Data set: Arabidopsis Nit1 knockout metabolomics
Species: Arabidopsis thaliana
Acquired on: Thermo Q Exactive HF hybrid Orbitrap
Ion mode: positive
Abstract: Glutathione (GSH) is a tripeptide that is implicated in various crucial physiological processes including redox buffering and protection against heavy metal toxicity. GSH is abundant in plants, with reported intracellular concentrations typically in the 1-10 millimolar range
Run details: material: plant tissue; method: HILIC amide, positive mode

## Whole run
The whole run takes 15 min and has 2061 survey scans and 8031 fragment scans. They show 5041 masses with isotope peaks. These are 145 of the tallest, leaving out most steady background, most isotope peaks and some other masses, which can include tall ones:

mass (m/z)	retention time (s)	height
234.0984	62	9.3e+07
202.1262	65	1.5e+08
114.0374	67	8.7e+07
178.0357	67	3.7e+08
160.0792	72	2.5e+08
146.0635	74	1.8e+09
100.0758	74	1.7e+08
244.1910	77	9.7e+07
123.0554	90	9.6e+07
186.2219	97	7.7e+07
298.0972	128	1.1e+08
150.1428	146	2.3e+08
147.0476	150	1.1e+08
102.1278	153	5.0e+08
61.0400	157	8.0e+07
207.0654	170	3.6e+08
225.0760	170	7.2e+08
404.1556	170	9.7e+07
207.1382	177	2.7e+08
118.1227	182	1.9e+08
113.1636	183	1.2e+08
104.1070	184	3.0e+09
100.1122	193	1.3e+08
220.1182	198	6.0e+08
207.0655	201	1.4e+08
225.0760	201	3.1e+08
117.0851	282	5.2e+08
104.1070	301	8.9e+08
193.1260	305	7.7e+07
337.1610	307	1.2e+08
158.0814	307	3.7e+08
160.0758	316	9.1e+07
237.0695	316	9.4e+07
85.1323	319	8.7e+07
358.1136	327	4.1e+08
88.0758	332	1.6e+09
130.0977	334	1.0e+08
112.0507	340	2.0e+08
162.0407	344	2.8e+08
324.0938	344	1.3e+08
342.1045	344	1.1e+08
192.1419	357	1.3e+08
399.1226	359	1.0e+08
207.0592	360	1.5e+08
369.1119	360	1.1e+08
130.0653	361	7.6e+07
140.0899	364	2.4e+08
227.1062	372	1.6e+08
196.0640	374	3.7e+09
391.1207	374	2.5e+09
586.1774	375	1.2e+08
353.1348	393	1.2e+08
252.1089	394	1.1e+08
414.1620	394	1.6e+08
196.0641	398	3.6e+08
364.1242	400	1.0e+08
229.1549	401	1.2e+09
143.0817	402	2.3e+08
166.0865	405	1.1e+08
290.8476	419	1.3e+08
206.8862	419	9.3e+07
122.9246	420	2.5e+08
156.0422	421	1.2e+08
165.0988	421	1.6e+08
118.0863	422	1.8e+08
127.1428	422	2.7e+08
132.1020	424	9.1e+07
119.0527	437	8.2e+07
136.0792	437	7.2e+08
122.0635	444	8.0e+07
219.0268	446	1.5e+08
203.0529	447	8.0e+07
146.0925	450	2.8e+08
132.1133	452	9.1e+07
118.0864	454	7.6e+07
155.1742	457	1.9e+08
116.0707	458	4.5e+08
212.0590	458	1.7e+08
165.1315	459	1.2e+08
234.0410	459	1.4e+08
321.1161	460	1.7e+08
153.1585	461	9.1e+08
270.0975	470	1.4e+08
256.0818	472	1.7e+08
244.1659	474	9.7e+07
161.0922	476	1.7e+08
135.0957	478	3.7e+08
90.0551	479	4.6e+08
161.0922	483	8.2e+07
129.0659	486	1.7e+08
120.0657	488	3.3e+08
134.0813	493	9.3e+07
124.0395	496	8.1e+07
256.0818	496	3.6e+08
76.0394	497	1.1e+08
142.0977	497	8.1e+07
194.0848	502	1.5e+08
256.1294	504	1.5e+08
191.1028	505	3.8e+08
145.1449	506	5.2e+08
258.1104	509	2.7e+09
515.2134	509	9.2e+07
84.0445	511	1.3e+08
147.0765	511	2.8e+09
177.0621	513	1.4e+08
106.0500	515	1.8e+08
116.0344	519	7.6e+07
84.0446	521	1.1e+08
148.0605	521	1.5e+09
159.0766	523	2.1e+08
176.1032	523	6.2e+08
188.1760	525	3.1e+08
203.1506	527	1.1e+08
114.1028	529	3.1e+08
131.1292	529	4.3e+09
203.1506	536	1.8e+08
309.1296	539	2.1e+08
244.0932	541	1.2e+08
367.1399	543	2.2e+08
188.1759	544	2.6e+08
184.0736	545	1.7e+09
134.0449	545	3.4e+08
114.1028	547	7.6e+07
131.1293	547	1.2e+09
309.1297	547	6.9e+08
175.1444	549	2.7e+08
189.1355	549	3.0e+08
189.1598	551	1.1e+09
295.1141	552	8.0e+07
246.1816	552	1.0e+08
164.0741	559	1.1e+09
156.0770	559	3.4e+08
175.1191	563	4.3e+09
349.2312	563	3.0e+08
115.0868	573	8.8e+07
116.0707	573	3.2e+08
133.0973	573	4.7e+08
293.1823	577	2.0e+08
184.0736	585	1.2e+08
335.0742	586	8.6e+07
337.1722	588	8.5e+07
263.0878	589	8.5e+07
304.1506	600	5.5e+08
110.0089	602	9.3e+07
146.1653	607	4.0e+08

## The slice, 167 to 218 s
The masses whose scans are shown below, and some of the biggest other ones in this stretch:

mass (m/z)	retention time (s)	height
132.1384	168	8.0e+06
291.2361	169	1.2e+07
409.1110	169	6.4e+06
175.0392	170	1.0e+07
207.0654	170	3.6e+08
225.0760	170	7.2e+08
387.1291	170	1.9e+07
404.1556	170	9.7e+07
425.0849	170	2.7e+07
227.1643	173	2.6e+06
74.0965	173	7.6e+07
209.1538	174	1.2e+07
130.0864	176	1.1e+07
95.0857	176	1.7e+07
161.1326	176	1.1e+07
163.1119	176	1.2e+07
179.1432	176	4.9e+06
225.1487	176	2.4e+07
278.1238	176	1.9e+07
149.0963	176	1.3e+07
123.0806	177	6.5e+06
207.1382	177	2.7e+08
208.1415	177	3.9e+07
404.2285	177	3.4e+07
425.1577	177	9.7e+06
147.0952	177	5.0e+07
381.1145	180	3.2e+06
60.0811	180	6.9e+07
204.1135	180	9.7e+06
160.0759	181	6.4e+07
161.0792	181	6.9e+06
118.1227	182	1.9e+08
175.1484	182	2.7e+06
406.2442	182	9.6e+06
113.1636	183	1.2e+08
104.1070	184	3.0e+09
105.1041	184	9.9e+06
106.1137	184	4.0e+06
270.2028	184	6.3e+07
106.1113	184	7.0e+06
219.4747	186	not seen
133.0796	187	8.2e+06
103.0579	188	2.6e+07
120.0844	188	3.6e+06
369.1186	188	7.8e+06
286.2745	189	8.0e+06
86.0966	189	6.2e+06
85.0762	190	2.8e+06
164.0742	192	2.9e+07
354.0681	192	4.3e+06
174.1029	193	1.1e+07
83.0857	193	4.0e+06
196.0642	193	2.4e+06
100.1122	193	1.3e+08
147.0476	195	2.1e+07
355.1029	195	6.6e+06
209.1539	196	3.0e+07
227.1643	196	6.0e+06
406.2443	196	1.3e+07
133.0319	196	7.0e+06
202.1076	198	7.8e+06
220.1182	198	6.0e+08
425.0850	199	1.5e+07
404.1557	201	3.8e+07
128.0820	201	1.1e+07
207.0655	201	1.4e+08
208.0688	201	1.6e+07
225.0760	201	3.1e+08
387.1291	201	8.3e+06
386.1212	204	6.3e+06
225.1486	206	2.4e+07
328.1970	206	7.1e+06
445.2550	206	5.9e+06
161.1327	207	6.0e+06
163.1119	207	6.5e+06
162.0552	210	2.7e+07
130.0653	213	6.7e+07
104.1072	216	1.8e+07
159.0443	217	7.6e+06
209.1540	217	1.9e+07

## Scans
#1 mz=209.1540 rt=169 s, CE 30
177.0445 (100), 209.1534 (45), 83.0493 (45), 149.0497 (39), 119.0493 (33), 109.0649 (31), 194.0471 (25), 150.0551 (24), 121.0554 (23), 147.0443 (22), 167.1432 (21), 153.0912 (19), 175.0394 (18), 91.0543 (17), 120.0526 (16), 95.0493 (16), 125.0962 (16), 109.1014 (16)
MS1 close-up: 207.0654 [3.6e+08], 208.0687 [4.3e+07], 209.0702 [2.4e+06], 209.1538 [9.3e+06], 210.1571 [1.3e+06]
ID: The ion is C13H21O2+. This scan alone may not settle the call.

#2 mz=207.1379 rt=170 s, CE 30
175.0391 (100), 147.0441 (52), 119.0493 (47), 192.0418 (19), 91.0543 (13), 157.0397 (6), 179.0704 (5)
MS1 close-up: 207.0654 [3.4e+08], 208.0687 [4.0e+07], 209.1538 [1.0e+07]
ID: The ion is C13H19O2+. This scan alone may not settle the call. Some main peaks are unassigned, so the spectrum may be mixed. The spectrum may be mixed.

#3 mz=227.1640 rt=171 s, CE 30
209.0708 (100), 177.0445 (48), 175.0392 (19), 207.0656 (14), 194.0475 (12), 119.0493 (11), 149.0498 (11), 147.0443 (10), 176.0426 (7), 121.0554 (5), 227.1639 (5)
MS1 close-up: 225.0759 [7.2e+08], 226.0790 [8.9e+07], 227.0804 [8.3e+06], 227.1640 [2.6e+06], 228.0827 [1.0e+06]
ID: The ion is C13H23O3+. This scan alone may not settle the call. Some main peaks are unassigned, so the spectrum may be mixed. The spectrum may be mixed.

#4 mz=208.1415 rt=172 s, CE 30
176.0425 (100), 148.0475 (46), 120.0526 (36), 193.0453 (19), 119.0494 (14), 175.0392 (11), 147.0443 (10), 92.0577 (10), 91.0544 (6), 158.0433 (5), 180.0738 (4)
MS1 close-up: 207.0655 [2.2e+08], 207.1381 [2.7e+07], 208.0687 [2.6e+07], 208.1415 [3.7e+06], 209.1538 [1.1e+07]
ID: Ion formula probably C13H19O2+. What was isolated is the M+1 isotope of that ion. The spectrum may be mixed.

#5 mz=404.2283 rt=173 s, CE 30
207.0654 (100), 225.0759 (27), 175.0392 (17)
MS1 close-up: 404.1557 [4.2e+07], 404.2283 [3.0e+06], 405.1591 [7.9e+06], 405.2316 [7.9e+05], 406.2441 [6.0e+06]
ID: C19H34NO8+; most likely C19H30O8 as [M+NH4]+. No structure assigned. This scan alone may not settle the call. (p = 0.93) The spectrum may be mixed.
Peak assignments: 207.0654: C11H11O4+ | 175.0392: C10H7O3+

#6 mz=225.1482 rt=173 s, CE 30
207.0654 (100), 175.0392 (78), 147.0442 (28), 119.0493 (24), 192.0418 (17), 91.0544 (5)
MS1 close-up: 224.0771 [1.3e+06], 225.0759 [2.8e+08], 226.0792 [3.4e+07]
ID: Ion formula probably C13H21O3+. This ion alone may not settle the call. Some main peaks are unassigned, so the spectrum may be mixed. The spectrum may be mixed.

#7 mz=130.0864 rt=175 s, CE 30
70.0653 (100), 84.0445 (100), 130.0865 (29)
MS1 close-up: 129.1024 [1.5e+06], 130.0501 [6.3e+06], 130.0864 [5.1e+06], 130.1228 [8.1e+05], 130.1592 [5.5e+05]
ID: C6H12NO2+; most likely C6H11NO2 as [M+H]+. No structure assigned. (p = 0.83) The spectrum may be mixed.
Peak assignments: 130.0865: C6H12NO2+ (precursor) | 84.0445: C4H6NO+ (loss of C2H6O) | 70.0653: C4H8N+ (loss of C2H4O2)

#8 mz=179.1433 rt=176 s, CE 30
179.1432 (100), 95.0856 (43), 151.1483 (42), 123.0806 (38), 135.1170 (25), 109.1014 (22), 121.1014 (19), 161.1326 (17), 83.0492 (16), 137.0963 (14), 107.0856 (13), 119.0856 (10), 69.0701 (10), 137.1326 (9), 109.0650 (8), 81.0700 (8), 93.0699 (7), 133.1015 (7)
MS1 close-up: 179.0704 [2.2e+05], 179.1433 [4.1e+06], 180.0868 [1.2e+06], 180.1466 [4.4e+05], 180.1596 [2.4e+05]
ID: The ion is C12H19O+. (p = 1.00).
Peak assignments: 179.1432: C12H19O+ (precursor) | 161.1326: C12H17+ (loss of H2O) | 151.1483: C11H19+ (loss of CO) | 137.1326: C10H17+ (loss of C2H2O) | 137.0963: C9H13O+ (loss of C3H6) | 135.1170: C10H15+ (loss of C2H4O) | 133.1015: C10H13+ (loss of C2H6O) | 123.0806: C8H11O+ (loss of C4H8) | 121.1014: C9H13+ (loss of C3H6O) | 119.0856: C9H11+ (loss of C3H8O) | 109.1014: C8H13+ (loss of C4H6O) | 109.0650: C7H9O+ (loss of C5H10) | 107.0856: C8H11+ (loss of C4H8O) | 95.0856: C7H11+ (loss of C5H8O) | 93.0699: C7H9+ (loss of C5H10O) | 83.0492: C5H7O+ (loss of C7H12) | 81.0700: C6H9+ (loss of C6H10O) | 69.0701: C5H9+

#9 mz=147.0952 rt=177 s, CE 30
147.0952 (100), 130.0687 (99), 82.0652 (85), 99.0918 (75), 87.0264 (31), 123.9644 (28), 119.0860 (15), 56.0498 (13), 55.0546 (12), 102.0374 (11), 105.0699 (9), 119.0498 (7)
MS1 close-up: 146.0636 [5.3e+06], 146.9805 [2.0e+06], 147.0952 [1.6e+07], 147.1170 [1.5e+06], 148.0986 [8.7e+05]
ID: C6H15N2S+; most likely C6H14N2S as [M+H]+. No structure assigned. (p = 0.83).
Structure candidates for C6H14N2S [M+H]+, most likely first: 5-methylsulfanylpentanimidamide, CSCCCCC(=N)N (0.16) | 4-methylsulfanylpiperidin-1-amine, CSC1CCN(N)CC1 (0.04) | something else (0.80)
Peak assignments: 147.0952: C6H15N2S+ (precursor) | 130.0687: C6H12NS+ (loss of NH3) | 102.0374: C4H8NS+ (loss of C2H7N) | 99.0918: C5H11N2+ (loss of CH4S) | 87.0264: C4H7S+ (loss of C2H8N2) | 82.0652: C5H8N+ | 56.0498: C3H6N+ (loss of C3H9NS) | 55.0546: C4H7+ (loss of C2H8N2S)

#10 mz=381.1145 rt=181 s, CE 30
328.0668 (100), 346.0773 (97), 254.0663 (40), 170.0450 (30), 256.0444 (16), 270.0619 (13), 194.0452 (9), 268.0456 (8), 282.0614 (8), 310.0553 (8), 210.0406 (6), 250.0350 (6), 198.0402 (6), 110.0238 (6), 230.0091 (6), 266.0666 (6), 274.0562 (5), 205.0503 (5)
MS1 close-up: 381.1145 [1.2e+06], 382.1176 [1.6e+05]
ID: C13H21N2O11+; most likely C13H17NO11 as [M+NH4]+. No structure assigned. (p = 0.80).
Peak assignments: 346.0773: C13H16NO10+ (loss of H2O + NH3) | 328.0668: C13H14NO9+ (loss of 2 H2O + NH3) | 310.0553: C13H12NO8+ | 282.0614: C12H12NO7+ | 274.0562: C10H12NO8+ | 270.0619: C11H12NO7+ | 268.0456: C11H10NO7+ | 266.0666: C12H12NO6+ | 254.0663: C11H12NO6+ | 250.0350: C11H8NO6+ | 205.0503: C11H9O4+ | 198.0402: C8H8NO5+ | 194.0452: C9H8NO4+ | 170.0450: C7H8NO4+ | 110.0238: C5H4NO2+

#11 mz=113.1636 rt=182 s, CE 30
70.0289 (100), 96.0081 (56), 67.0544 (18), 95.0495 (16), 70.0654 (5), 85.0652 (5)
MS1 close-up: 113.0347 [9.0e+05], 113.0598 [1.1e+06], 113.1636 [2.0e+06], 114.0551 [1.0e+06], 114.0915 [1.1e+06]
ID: No confident formula. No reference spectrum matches. The spectrum may be mixed.

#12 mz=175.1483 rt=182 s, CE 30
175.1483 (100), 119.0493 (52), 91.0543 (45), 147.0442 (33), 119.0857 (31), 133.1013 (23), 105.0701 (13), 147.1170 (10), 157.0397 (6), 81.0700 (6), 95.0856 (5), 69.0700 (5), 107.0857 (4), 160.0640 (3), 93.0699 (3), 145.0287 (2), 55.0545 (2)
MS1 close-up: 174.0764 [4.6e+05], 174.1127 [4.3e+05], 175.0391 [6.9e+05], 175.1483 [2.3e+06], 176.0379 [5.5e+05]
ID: The ion is C13H19+. (p = 0.94).
Structure candidates for C13H20O [M+H-H2O]+, most likely first: beta-ionone, CC(=O)C=CC1=C(C)CCCC1(C)C (0.33) | 2,5,5-trimethyl-1,3,6,7-tetrahydronaphthalen-2-ol, CC1(O)CC=C2C(=CCCC2(C)C)C1 (0.05) | something else (0.62)
Peak assignments: 175.1483: C13H19+ (precursor) | 147.1170: C11H15+ (loss of C2H4) | 133.1013: C10H13+ (loss of C3H6) | 119.0857: C9H11+ (loss of C4H8) | 107.0857: C8H11+ (loss of C5H8) | 105.0701: C8H9+ (loss of C5H10) | 95.0856: C7H11+ (loss of C6H8) | 93.0699: C7H9+ (loss of C6H10) | 91.0543: C7H7+ (loss of C6H12) | 81.0700: C6H9+ (loss of C7H10) | 69.0700: C5H9+ | 55.0545: C4H7+

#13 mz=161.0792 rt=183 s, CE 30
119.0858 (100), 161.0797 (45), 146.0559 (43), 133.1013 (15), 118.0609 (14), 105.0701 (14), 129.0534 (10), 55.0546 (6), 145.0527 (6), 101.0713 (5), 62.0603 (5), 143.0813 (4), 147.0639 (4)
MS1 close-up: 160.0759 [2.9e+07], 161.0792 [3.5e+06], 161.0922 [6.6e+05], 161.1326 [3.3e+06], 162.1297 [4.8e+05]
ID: The ion is C10H10NO+. What was isolated is the M+1 isotope of that ion. The spectrum may be mixed.

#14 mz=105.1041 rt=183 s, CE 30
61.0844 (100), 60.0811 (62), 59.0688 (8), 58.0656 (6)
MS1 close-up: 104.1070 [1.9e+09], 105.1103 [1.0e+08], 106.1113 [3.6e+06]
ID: Low-mass fragments fit 60.0811 C3H10N+, 58.0656 C3H8N+. No confident formula. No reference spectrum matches. The spectrum may be mixed.

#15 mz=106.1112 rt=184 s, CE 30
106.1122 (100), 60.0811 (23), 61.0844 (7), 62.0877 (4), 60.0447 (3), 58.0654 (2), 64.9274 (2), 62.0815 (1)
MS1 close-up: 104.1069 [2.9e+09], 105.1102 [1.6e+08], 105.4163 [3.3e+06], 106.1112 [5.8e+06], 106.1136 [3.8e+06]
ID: Low-mass fragments fit 60.0811 C3H10N+. No confident formula. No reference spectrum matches.

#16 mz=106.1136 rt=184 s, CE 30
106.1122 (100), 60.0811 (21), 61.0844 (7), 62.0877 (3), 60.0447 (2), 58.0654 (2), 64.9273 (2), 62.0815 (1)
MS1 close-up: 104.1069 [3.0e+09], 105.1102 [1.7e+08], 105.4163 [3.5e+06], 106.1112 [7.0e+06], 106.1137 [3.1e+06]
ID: No confident formula. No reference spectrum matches.

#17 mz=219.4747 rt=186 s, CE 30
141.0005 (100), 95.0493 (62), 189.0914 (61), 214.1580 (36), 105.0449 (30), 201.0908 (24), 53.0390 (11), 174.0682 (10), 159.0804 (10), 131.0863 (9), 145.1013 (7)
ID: No confident formula. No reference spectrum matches.

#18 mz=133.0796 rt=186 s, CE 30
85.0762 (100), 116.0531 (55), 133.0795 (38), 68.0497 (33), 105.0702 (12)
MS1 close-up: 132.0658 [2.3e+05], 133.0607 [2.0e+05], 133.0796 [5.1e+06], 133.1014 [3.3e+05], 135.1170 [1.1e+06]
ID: Tentatively 4-methylsulfanylbutanimidamide, CSCCCC(=N)N (C5H12N2S, [M+H]+). (p = 0.69). Class: Thioethers.
Structure candidates for C5H12N2S [M+H]+, most likely first: 4-methylsulfanylbutanimidamide, CSCCCC(=N)N (0.69) | 2-methyl-3-methylsulfanylpropanimidamide, CSCC(C)C(=N)N (0.03) | something else (0.28)
Peak assignments: 133.0795: C5H13N2S+ (precursor) | 116.0531: C5H10NS+ (loss of NH3) | 85.0762: C4H9N2+ (loss of CH4S) | 68.0497: C4H6N+

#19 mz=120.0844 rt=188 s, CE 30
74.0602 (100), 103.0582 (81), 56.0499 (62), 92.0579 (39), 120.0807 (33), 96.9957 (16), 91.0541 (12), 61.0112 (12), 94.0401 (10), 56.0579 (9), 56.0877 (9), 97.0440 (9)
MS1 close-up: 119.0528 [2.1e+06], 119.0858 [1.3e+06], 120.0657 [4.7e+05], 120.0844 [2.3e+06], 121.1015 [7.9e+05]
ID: Precursor loses NH3 to 103.0582, C3H9N to 61.0112. No confident formula. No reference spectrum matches.

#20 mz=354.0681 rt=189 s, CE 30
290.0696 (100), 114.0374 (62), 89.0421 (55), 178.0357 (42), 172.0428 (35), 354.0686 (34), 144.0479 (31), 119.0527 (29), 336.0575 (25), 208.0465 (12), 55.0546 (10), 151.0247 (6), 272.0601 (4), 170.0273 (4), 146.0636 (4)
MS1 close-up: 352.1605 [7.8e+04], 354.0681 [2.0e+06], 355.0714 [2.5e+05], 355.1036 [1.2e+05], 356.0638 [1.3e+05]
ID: Precursor loses H2O to 336.0575, C6H8O6 to 178.0357. Low-mass fragments fit 55.0546 C4H7+. Tentative formulas, best first: C12H20NO7S2+ 0.18. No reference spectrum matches.

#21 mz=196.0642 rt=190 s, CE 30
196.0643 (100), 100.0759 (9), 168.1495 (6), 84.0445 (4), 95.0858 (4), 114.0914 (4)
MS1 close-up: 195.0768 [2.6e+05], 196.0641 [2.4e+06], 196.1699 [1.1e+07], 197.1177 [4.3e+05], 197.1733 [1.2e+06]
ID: Tentatively MES, O=S(=O)(O)CCN1CCOCC1 (C6H13NO4S, [M+H]+). (p = 0.68) The spectrum may be mixed.
Structure candidates for C6H13NO4S [M+H]+, most likely first: MES, O=S(=O)(O)CCN1CCOCC1 (0.68) | something else (0.32)
Peak assignments: 196.0643: C6H14NO4S+ (precursor) | 114.0914: C6H12NO+ (loss of H2O3S) | 100.0759: C5H10NO+ (loss of CH4O3S) | 84.0445: C4H6NO+

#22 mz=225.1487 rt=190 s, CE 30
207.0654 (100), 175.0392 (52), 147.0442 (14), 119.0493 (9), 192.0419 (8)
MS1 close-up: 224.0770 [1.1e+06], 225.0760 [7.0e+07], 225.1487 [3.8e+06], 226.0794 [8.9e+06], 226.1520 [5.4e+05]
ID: The ion is C13H21O3+. This scan alone may not settle the call. Some main peaks are unassigned, so the spectrum may be mixed. The spectrum may be mixed.

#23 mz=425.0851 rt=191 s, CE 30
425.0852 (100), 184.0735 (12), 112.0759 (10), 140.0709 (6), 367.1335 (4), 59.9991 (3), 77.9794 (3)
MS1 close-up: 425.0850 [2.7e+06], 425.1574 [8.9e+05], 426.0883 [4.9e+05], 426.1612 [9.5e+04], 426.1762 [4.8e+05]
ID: Low-mass fragments fit 140.0709 C7H10NO2+, 112.0759 C6H10NO+. No confident formula. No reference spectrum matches.

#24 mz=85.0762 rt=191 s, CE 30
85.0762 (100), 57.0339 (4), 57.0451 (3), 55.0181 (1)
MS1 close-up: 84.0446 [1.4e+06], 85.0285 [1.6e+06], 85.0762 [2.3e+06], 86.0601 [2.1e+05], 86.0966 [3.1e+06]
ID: Ion formula probably C4H9N2+.

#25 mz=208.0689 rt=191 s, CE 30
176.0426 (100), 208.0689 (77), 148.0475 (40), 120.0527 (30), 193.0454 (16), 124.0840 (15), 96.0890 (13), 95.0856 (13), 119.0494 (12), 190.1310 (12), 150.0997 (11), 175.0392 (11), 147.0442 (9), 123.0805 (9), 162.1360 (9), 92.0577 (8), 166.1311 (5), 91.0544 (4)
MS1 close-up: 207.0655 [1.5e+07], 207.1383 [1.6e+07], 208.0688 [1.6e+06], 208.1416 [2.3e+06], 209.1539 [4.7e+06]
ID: The ion is C11H11O4+. What was isolated is the M+1 isotope of that ion. The spectrum may be mixed.

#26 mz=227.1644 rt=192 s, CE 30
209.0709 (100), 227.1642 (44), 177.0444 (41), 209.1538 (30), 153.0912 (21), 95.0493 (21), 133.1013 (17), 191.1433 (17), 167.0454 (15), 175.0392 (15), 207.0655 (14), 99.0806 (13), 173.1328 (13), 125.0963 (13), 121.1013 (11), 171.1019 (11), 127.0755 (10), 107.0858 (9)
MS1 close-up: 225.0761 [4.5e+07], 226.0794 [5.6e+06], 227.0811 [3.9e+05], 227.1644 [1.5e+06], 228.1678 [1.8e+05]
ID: C13H23O3+; most likely C13H22O3 as [M+H]+. No structure assigned.

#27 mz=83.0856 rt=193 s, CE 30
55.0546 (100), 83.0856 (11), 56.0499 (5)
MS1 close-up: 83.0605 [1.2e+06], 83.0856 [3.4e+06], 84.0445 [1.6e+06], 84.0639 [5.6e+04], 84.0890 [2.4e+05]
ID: The ion is C6H11+. (p = 0.99).
Peak assignments: 83.0856: C6H11+ (precursor) | 55.0546: C4H7+ (loss of C2H4)

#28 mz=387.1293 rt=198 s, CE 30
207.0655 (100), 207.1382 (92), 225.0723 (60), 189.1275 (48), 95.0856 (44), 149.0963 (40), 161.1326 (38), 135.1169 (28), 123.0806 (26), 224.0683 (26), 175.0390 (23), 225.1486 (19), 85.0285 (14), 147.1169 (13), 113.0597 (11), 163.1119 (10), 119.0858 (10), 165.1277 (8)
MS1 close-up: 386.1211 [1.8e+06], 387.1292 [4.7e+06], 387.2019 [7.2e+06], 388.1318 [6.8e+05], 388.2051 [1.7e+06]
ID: [M+H]+ of C17H22O10; a weak lead is Sinapoylhexoside, COc1cc(C=CC(=O)OC2OC(CO)C(O)C(O)C2O)cc(OC)c1O or something close to it. (p = 0.63) The spectrum may be mixed.
Structure candidates for C17H22O10 [M+H]+, most likely first: Sinapoylhexoside, COc1cc(C=CC(=O)OC2OC(CO)C(O)C(O)C2O)cc(OC)c1O (0.24) | Sinapic acid O-glucoside, COc1cc(C=CC(=O)O)cc(OC)c1OC1OC(CO)C(O)C(O)C1O (0.05) | something else (0.71)
Peak assignments: 225.1486: C13H21O3+ | 224.0683: C11H12O5+• | 207.1382: C13H19O2+ | 207.0655: C11H11O4+ | 189.1275: C13H17O+ | 175.0390: C10H7O3+ | 165.1277: C11H17O+ | 163.1119: C11H15O+ | 161.1326: C12H17+ | 149.0963: C10H13O+ | 147.1169: C11H15+ | 135.1169: C10H15+ | 123.0806: C8H11O+ | 119.0858: C9H11+ | 113.0597: C6H9O2+ | 95.0856: C7H11+ | 85.0285: C4H5O2+

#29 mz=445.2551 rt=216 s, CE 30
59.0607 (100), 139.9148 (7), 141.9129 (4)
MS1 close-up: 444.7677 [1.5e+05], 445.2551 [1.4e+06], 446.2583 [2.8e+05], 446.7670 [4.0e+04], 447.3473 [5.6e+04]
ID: The ion is C21H37N2O8+. This ion alone may not settle the call. (p = 0.96).
Peak assignments: 59.0607: C2H7N2+

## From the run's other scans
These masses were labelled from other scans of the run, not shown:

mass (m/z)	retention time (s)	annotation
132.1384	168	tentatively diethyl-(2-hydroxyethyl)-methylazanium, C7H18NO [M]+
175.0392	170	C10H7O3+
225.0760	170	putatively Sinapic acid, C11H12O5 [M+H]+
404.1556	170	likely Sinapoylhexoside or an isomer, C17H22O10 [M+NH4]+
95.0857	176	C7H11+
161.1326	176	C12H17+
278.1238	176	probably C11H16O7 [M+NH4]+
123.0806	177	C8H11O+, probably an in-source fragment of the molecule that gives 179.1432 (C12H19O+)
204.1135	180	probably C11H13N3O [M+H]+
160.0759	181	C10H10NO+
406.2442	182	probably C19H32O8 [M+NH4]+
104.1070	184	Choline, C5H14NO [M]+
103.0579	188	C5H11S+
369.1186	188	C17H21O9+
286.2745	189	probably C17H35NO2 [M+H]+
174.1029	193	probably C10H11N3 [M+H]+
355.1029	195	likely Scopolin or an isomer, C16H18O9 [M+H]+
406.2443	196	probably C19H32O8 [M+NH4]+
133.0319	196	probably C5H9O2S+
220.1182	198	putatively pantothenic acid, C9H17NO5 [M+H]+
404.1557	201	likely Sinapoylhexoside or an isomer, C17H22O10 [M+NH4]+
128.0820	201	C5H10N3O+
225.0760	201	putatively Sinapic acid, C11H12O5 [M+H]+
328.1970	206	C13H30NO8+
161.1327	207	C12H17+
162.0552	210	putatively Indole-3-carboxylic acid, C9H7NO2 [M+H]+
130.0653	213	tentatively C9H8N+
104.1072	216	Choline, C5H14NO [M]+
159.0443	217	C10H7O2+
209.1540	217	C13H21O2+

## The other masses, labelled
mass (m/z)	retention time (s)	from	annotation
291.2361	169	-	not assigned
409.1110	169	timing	probably [M+Na]+ of the molecule that gives 404.1556 (likely Sinapoylhexoside or an isomer)
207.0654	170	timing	probably [M+H-H2O]+ of the molecule that gives 225.0760 (putatively Sinapic acid)
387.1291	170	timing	probably [M+H]+ of the molecule that gives 404.1556 (likely Sinapoylhexoside or an isomer)
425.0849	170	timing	probably [M+K]+ of the molecule that gives 404.1556 (likely Sinapoylhexoside or an isomer)
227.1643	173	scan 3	probably C13H23O3+ (the spectrum may be mixed)
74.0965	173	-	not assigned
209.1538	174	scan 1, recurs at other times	probably C13H21O2+ (perhaps background, or a peak's tail)
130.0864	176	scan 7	probably C6H11NO2 [M+H]+ (the spectrum may be mixed)
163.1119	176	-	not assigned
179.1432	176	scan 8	C12H19O+
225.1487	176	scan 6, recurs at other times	tentatively C13H21O3+ (the spectrum may be mixed) (perhaps background, or a peak's tail)
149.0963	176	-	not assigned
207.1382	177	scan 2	probably C13H19O2+ (the spectrum may be mixed)
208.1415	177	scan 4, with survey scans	probably an isotope peak of 207.1382
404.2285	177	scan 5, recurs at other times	probably C19H30O8 [M+NH4]+ (the spectrum may be mixed) (perhaps background, or a peak's tail)
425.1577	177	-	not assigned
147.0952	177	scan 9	probably C6H14N2S [M+H]+
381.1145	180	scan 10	probably C13H17NO11 [M+NH4]+
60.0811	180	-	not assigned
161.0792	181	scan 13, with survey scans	probably an isotope peak of 160.0759
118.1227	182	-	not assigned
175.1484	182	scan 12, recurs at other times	C13H19+ (perhaps background, or a peak's tail)
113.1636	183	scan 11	not assigned
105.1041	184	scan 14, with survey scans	probably an isotope peak of 104.1070
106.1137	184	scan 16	not assigned
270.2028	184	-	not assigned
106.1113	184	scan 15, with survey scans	probably an isotope peak of 104.1070
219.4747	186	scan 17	not assigned
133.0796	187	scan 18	tentatively 4-methylsulfanylbutanimidamide, C5H12N2S [M+H]+
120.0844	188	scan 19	not assigned
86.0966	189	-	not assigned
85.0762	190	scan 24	tentatively C4H9N2+
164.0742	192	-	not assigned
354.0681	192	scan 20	not assigned
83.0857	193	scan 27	C6H11+
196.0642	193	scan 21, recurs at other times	tentatively MES, C6H13NO4S [M+H]+ (the spectrum may be mixed), usually a lab contaminant (perhaps background, or a peak's tail)
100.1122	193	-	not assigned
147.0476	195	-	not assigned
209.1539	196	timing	probably [M+H-H2O]+ of the molecule that gives 227.1643 (C13H22O3)
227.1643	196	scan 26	probably C13H22O3 [M+H]+
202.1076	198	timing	probably [M+H-H2O]+ of the molecule that gives 220.1182 (putatively pantothenic acid)
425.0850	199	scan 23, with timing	probably [M+K]+ of the molecule that gives 404.1557 (likely Sinapoylhexoside or an isomer)
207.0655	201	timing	probably [M+H-H2O]+ of the molecule that gives 225.0760 (putatively Sinapic acid)
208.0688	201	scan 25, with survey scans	probably an isotope peak of 207.0655
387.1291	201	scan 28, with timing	probably [M+H]+ of the molecule that gives 404.1557 (likely Sinapoylhexoside or an isomer)
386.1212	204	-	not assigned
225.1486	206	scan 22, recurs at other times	probably C13H21O3+ (the spectrum may be mixed) (perhaps background, or a peak's tail)
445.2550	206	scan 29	probably C21H37N2O8+
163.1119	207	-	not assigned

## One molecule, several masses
- At 170 s, 2 masses probably come from one molecule, putatively Sinapic acid (C11H12O5): 225.0760 [M+H]+ and 207.0654 [M+H-H2O]+.
- At 170 s, 4 masses probably come from one molecule, likely Sinapoylhexoside or an isomer (C17H22O10): 404.1556 [M+NH4]+, 387.1291 [M+H]+, 409.1110 [M+Na]+ and 425.0849 [M+K]+.
- At 196 s, 2 masses probably come from one molecule, C13H22O3: 227.1643 [M+H]+ and 209.1539 [M+H-H2O]+.
- At 198 s, 2 masses probably come from one molecule, putatively pantothenic acid (C9H17NO5): 220.1182 [M+H]+ and 202.1076 [M+H-H2O]+.
- At 201 s, 3 masses probably come from one molecule, likely Sinapoylhexoside or an isomer (C17H22O10): 404.1557 [M+NH4]+, 387.1291 [M+H]+ and 425.0850 [M+K]+.
- At 201 s, 2 masses probably come from one molecule, putatively Sinapic acid (C11H12O5): 225.0760 [M+H]+ and 207.0655 [M+H-H2O]+.